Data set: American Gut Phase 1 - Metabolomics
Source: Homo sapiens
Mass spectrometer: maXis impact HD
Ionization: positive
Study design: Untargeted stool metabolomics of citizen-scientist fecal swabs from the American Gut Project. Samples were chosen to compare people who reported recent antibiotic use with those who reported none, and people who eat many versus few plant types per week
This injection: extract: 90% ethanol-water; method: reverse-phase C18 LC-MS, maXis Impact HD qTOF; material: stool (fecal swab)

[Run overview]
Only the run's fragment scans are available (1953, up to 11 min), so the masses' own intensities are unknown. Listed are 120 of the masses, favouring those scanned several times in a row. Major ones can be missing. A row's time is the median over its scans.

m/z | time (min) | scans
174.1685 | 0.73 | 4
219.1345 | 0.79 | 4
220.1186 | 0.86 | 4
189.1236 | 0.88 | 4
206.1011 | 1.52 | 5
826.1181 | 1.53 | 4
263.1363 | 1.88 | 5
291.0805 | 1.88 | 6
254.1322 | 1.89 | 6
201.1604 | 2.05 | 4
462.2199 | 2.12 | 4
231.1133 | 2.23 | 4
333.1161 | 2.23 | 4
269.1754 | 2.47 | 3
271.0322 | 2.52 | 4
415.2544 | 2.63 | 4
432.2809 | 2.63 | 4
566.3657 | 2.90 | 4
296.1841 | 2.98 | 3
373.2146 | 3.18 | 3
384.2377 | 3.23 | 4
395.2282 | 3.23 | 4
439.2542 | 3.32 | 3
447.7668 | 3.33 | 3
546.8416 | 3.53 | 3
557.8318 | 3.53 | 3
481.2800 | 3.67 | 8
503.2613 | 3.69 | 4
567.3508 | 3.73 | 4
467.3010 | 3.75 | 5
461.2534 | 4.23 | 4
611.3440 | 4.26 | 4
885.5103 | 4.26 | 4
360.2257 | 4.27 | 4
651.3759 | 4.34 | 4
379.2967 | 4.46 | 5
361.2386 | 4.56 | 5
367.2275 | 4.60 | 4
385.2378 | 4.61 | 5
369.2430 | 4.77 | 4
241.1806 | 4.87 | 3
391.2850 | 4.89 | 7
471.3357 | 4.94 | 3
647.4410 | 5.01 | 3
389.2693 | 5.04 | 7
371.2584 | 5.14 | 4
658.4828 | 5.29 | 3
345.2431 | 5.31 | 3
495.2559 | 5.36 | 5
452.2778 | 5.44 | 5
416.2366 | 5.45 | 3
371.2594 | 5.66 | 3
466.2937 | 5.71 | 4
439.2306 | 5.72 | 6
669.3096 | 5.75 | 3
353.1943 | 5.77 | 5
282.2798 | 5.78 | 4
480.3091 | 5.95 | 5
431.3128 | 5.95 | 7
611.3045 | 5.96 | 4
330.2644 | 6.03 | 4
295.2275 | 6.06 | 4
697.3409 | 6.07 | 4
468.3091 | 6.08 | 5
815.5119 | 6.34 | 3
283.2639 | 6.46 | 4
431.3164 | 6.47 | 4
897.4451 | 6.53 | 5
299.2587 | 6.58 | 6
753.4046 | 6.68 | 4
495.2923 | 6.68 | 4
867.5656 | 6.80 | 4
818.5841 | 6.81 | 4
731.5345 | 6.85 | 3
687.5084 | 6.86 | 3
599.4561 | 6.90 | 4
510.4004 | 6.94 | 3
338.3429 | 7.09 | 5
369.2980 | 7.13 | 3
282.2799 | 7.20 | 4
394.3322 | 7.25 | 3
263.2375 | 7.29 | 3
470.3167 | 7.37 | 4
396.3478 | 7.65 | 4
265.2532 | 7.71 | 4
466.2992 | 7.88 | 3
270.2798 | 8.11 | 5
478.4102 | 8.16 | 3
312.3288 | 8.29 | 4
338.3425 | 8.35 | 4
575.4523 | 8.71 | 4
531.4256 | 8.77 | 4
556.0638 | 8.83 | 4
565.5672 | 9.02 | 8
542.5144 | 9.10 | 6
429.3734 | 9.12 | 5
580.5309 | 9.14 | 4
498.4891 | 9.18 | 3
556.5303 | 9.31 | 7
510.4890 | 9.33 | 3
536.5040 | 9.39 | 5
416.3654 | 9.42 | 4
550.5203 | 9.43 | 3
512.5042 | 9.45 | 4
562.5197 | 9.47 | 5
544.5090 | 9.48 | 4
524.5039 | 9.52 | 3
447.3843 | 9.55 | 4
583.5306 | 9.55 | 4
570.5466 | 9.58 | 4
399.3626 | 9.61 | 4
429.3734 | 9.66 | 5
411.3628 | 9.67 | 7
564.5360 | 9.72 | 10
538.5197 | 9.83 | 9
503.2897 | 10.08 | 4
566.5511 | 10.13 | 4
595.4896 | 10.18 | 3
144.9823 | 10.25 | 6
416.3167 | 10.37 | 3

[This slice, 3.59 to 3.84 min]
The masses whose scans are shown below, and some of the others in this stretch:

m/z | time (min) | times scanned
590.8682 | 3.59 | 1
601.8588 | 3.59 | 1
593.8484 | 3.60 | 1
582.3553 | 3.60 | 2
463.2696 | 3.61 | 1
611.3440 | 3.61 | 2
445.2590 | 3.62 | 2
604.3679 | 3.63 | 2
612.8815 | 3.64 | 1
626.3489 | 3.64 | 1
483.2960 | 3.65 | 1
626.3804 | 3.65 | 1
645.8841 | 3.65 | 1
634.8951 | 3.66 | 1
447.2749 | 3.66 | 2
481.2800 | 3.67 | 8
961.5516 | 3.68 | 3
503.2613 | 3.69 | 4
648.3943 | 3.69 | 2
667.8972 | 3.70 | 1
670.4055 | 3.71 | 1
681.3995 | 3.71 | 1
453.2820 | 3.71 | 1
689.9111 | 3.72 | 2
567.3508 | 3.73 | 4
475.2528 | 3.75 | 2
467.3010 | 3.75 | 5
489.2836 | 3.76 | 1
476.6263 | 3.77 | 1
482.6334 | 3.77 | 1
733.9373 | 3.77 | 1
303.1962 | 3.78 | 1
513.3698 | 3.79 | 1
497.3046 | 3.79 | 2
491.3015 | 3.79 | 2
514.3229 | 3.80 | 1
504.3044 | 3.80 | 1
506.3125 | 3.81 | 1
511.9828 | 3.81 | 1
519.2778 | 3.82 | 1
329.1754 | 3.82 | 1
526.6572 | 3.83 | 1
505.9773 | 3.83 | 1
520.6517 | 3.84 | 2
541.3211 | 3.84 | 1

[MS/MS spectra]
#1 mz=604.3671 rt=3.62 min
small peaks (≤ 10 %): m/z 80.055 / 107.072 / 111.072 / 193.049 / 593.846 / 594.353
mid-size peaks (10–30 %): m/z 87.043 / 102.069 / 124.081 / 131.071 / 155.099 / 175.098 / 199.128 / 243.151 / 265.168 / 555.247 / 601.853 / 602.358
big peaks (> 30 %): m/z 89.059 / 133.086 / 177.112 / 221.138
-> Tentative composition C30H54NO11+. A better scan would help confirm this.
Annotated peaks: 89.059: C4H9O2+ | 131.071: C6H11O3+ | 133.086: C6H13O3+ | 175.098: C11H13NO+• | 177.112: C8H17O4+ | 193.049: C10H9O4+ | 221.138: C10H21O5+ | 265.168: C15H23NO3+•

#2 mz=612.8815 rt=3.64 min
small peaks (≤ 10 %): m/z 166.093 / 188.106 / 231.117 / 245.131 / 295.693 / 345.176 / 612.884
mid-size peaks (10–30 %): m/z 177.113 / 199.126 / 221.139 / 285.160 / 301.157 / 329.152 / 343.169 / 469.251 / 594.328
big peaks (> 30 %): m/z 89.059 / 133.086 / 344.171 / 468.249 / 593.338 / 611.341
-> By mass alone: 133.086 C6H13O3+. Possible markers: 133.086 (polyethylene glycol unit).

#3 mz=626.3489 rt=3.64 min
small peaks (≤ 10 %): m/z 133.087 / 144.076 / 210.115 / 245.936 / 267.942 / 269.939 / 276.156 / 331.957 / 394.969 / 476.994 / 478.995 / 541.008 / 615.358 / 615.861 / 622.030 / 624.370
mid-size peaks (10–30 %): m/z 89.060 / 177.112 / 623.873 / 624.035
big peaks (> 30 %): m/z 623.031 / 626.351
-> Tentative composition C30H53NNaO11+. Another ion of the same compound would help confirm this. Much of the strong signal is not assigned to this ion.

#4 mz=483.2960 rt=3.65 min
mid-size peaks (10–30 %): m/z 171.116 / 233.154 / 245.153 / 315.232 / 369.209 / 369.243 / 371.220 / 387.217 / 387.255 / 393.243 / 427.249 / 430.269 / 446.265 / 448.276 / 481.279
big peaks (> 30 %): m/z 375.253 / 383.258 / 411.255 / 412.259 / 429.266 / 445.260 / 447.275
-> Tentative composition C26H43O8+.
Annotated peaks: 171.116: C13H15+ | 233.154: C15H21O2+ | 245.153: C16H21O2+ | 315.232: C21H31O2+ | 369.243: C24H33O3+ | 375.253: C23H35O4+ | 383.258: C25H35O3+ | 387.217: C23H31O5+ | 393.243: C26H33O3+ | 411.255: C26H35O4+ | 447.275: C26H39O6+ (loss of 2 H2O)

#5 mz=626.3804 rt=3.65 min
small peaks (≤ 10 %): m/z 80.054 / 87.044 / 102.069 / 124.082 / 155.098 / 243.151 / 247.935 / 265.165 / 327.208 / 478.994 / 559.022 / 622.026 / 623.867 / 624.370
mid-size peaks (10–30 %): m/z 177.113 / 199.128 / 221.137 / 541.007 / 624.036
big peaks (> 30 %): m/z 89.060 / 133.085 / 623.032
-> By mass alone: 89.060 C4H9O2+, 87.044 C4H7O2+. Possible markers: 89.060 (polyethylene glycol unit).

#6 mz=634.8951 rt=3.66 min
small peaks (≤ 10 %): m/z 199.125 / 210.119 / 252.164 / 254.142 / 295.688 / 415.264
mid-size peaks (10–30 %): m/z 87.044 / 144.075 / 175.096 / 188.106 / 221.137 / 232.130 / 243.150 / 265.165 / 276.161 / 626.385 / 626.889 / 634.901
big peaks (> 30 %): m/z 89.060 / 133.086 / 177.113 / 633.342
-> By mass alone: 133.086 C6H13O3+, 89.060 C4H9O2+, 87.044 C4H7O2+. Possible markers: 133.086 (polyethylene glycol unit), 89.060 (polyethylene glycol unit).

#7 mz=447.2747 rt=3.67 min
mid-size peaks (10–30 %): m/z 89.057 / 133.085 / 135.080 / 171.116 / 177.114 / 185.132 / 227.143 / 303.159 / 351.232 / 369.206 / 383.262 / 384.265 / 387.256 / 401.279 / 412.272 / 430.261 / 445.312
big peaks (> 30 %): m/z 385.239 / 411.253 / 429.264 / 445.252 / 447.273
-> Composition C26H39O6+; not identified further.

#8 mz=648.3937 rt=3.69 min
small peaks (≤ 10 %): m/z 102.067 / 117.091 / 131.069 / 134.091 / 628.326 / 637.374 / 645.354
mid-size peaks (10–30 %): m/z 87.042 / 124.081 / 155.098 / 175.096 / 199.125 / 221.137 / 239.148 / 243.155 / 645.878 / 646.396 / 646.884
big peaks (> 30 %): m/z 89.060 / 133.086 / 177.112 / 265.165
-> Tentative composition C32H58NO12+. A better scan would help confirm this.
Annotated peaks: 89.060: C4H9O2+ | 117.091: C6H13O2+ | 131.069: C6H11O3+ | 133.086: C6H13O3+ | 175.096: C8H15O4+ | 177.112: C8H17O4+ | 239.148: C10H23O6+ | 265.165: C12H25O6+

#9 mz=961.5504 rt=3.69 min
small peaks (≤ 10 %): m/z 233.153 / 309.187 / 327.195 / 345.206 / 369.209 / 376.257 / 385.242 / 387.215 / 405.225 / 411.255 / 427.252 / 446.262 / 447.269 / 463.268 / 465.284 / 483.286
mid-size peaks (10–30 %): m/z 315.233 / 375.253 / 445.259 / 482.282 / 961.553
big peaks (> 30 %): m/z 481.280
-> Tentative composition C52H81O16+.
Annotated peaks: 233.153: C15H21O2+ | 315.233: C21H31O2+ | 327.195: C21H27O3+ | 345.206: C21H29O4+ | 375.253: C23H35O4+ | 385.242: C17H37O9+ | 387.215: C23H31O5+ | 411.255: C26H35O4+ | 445.259: C26H37O6+ | 447.269: C33H35O+ | 463.268: C26H39O7+ | 465.284: C26H41O7+ | 481.280: C26H41O8+ | 961.553: precursor

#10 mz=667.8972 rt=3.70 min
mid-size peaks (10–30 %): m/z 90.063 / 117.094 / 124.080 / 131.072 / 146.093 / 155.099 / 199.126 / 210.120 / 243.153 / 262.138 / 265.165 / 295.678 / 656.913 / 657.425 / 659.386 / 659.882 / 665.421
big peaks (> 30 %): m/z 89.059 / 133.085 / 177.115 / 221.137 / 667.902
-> No annotation.

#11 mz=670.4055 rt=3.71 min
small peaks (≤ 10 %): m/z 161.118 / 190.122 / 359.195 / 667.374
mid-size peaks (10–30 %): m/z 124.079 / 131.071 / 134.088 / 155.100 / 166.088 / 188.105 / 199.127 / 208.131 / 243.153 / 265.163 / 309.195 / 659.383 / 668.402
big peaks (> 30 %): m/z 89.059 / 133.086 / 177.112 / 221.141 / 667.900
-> By mass alone: 133.086 C6H13O3+, 131.071 C6H11O3+. Possible markers: 133.086 (polyethylene glycol unit).

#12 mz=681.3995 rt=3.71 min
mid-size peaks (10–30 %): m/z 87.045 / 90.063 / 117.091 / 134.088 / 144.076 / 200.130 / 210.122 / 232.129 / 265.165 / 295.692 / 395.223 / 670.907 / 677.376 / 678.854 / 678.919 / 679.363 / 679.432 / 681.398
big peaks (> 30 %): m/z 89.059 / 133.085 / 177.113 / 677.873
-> By mass alone: 144.076 C5H10N3O2+, 117.091 C6H13O2+.

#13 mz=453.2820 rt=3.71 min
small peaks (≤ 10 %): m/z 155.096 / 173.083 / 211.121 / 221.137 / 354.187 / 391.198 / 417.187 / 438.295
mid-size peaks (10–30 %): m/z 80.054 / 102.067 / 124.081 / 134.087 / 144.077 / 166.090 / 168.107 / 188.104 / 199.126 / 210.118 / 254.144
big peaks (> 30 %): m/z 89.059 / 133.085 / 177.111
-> By mass alone: 173.083 C9H9N4+, 144.077 C5H10N3O2+.

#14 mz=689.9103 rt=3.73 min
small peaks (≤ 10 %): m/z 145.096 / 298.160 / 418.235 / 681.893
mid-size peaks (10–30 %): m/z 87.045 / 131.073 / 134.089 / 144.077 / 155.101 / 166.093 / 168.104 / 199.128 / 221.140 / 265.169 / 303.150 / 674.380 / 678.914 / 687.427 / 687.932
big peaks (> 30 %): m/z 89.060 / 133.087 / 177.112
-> By mass alone: 144.077 C5H10N3O2+, 89.060 C4H9O2+. Possible markers: 89.060 (polyethylene glycol unit).

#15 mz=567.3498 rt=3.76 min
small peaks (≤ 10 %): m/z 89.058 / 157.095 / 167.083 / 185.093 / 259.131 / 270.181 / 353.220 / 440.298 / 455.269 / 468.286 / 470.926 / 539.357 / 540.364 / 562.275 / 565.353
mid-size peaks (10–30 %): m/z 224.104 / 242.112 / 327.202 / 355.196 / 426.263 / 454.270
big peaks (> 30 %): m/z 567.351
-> Likely formula C27H46N6O7 ([M+H]+, ion C27H47N6O7+). A better scan would help confirm this.
Annotated peaks: 185.093: C8H13N2O3+ | 224.104: C10H14N3O3+ | 242.112: C8H14N6O3+• | 259.131: C12H15N6O+ | 270.181: C13H24N3O3+ | 327.202: C15H27N4O4+ | 353.220: C19H31NO5+• | 454.270: C26H36N3O4+ | 468.286: C25H36N6O3+• | 539.357: C26H47N6O6+ (loss of CO) | 567.351: precursor
Ranked candidates for C27H46N6O7 [M+H]+: Cyclo(glycylleucylvalylleucylprolylseryl), CC(C)CC1N=C(O)C(C(C)C)N=C(O)C(CC(C)C)N=C(O)CN=C(O)C(CO)N=C(O)C2CCCN2C1=O 0.08 | CCC(C)C1NC(=O)CNC(=O)C(CO)NC(=O)C2CCCN2C(=O)C(C(C)CC)NC(=O)C(C(C)C)NC1=O (in silico) 0.06 | other 0.86

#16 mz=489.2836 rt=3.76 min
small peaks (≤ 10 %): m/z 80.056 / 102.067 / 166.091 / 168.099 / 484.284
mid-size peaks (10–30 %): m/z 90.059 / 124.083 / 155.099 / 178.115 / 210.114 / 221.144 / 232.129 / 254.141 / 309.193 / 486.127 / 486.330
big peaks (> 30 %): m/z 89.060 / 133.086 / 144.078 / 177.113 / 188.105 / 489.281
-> Tentative composition C26H42NaO7+. Another ion of the same compound would help confirm this.

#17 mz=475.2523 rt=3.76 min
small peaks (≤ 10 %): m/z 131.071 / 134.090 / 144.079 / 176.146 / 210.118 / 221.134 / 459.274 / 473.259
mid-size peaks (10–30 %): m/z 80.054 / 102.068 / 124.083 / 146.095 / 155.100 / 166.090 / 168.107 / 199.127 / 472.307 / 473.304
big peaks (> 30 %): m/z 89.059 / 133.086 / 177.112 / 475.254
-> Likely formula C21H40O10 ([M+Na]+, ion C21H40NaO10+). Another ion of the same compound would help confirm this.
Annotated peaks: 89.059: C4H9O2+ | 131.071: C6H11O3+ | 133.086: C6H13O3+ | 177.112: C8H17O4+ | 475.254: precursor

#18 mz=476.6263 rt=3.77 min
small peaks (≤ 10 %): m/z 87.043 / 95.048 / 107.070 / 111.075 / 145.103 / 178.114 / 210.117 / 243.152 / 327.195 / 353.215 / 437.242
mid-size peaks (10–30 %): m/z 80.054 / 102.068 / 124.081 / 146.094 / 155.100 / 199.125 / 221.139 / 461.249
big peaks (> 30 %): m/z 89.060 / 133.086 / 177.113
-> By mass alone: 133.086 C6H13O3+, 107.070 C4H11O3+, 89.060 C4H9O2+. Possible markers: 133.086 (polyethylene glycol unit), 89.060 (polyethylene glycol unit).

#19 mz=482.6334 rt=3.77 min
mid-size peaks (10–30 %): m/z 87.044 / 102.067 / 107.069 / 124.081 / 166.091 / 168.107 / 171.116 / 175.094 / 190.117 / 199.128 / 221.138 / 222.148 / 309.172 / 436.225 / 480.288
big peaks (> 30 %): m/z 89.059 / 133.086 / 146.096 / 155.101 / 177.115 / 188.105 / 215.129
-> By mass alone: 146.096 C10H12N+, 133.086 C6H13O3+, 87.044 C4H7O2+. Possible markers: 133.086 (polyethylene glycol unit).

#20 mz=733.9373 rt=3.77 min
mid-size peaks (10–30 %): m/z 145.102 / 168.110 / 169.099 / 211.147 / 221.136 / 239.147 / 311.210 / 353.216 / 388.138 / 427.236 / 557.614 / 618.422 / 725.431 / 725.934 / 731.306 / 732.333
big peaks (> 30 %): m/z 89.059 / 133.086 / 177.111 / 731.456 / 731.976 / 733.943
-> By mass alone: 145.102 C11H13+, 133.086 C6H13O3+. Possible markers: 133.086 (polyethylene glycol unit).

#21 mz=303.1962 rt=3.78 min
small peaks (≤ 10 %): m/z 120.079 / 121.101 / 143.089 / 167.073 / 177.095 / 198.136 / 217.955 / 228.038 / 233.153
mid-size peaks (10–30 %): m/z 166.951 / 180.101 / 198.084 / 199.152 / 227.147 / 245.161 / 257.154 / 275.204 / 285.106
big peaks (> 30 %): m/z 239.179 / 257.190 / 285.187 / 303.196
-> Composition C19H27O3+; not identified further.

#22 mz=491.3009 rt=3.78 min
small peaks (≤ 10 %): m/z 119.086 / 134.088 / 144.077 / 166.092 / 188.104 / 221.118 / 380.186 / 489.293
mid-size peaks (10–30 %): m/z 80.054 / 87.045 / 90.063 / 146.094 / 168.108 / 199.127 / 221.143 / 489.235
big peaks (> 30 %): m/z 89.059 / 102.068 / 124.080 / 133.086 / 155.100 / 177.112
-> Tentative composition C28H43O7+. Another ion of the same compound would help confirm this.
Annotated peaks: 87.045: C4H7O2+ | 119.086: C9H11+ | 221.118: C13H17O3+

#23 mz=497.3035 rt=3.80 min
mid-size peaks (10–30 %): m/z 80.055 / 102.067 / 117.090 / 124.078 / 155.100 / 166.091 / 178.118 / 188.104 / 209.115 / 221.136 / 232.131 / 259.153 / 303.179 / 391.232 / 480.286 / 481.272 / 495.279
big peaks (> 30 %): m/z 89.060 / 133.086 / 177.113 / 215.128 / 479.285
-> By mass alone: 133.086 C6H13O3+, 89.060 C4H9O2+. Possible markers: 133.086 (polyethylene glycol unit), 89.060 (polyethylene glycol unit).

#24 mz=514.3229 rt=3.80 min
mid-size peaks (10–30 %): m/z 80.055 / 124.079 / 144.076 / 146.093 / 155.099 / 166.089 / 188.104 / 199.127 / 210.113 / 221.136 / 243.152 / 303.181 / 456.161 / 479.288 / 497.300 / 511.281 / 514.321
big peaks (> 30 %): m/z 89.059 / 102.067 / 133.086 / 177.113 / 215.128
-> Likely formula C23H44O11 ([M+NH4]+, ion C23H48NO11+).
Annotated peaks: 89.059: C4H9O2+ | 133.086: C6H13O3+ | 177.113: C8H17O4+ | 210.113: C11H16NO3+ | 215.128: C11H19O4+ | 514.321: precursor
Ranked candidates for C23H44O11 [M+NH4]+: O=C(O)CCCCCCCC(=O)OCCOCCOCCOCCOCCOCCOCCO (in silico) 0.18 | other 0.82

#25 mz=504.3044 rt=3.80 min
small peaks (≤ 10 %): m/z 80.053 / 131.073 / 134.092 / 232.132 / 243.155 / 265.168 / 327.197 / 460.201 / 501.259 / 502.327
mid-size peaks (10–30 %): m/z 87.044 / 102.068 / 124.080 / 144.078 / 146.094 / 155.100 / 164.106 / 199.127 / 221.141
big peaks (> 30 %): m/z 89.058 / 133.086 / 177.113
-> Tentative composition C21H46NO12+. A better scan would help confirm this.

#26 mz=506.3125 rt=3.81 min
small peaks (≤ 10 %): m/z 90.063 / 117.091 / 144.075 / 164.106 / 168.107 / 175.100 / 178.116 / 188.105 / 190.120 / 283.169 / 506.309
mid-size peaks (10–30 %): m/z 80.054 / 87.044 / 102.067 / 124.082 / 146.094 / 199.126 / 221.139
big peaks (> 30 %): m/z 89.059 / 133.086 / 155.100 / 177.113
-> Tentative composition C28H44NO7+. Another ion of the same compound would help confirm this.
Annotated peaks: 87.044: C4H7O2+ | 117.091: C6H13O2+ | 164.106: C10H14NO+ | 283.169: C19H23O2+ | 506.309: precursor

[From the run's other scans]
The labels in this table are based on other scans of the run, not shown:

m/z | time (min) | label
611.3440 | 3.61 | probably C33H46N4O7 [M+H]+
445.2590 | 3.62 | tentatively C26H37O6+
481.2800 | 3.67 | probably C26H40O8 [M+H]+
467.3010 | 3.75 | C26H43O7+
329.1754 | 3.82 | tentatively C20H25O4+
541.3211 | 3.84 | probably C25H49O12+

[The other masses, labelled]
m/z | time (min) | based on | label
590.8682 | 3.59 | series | likely a PEG-type polymer or detergent, one of a series with steps of C2H4O
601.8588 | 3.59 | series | likely a PEG-type polymer or detergent, one of a series with steps of C2H4O
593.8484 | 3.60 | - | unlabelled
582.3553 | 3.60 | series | likely a PEG-type polymer or detergent, one of a series with steps of C2H4O
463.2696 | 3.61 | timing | probably [M+H-H2O]+ of the molecule that gives 481.2800 (C26H40O8)
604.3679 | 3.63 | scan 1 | tentatively C30H54NO11+, in a PEG-type series, so probably a contaminant
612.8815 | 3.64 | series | likely a PEG-type polymer or detergent, one of a series with steps of C2H4O
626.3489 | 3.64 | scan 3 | tentatively C30H53NNaO11+ (the spectrum may be mixed)
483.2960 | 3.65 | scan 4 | tentatively C26H43O8+
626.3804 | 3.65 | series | likely a PEG-type polymer or detergent, one of a series with steps of C2H4O
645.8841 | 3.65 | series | likely a PEG-type polymer or detergent, one of a series with steps of C2H4O
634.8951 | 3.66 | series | likely a PEG-type polymer or detergent, one of a series with steps of C2H4O
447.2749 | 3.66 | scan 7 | probably C26H39O6+
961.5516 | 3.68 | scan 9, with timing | probably [2M+H]+ of the molecule that gives 481.2800 (C26H40O8)
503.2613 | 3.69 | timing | probably [M+Na]+ of the molecule that gives 481.2800 (C26H40O8)
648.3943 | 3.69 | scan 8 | tentatively C32H58NO12+, in a PEG-type series, so probably a contaminant
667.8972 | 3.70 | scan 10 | unlabelled
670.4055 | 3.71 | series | likely a PEG-type polymer or detergent, one of a series with steps of C2H4O
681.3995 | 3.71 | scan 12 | unlabelled
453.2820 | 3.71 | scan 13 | unlabelled
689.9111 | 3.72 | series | likely a PEG-type polymer or detergent, one of a series with steps of C2H4O
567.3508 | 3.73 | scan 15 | probably C27H46N6O7 [M+H]+
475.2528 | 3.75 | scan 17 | probably C21H40O10 [M+Na]+
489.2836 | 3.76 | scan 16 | tentatively C26H42NaO7+
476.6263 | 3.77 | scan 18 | unlabelled
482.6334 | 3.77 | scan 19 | unlabelled
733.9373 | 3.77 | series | likely a PEG-type polymer or detergent, one of a series with steps of C2H4O
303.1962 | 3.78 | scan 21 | probably C19H27O3+
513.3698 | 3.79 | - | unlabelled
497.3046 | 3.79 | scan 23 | unlabelled
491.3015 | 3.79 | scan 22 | tentatively C28H43O7+
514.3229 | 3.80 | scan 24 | probably C23H44O11 [M+NH4]+
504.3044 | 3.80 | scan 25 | tentatively C21H46NO12+
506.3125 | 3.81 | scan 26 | tentatively C28H44NO7+
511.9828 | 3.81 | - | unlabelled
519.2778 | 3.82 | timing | probably [M+Na]+ of the molecule that gives 514.3229 (C23H44O11)
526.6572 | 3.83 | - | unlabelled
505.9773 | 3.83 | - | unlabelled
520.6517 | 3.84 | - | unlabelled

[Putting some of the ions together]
- At 3.67 min, 4 masses probably come from one molecule, C26H40O8: 481.2800 [M+H]+, 503.2613 [M+Na]+, 463.2696 [M+H-H2O]+ and 961.5516 [2M+H]+.
- At 3.80 min, 2 masses probably come from one molecule, C23H44O11: 514.3229 [M+NH4]+ and 519.2778 [M+Na]+.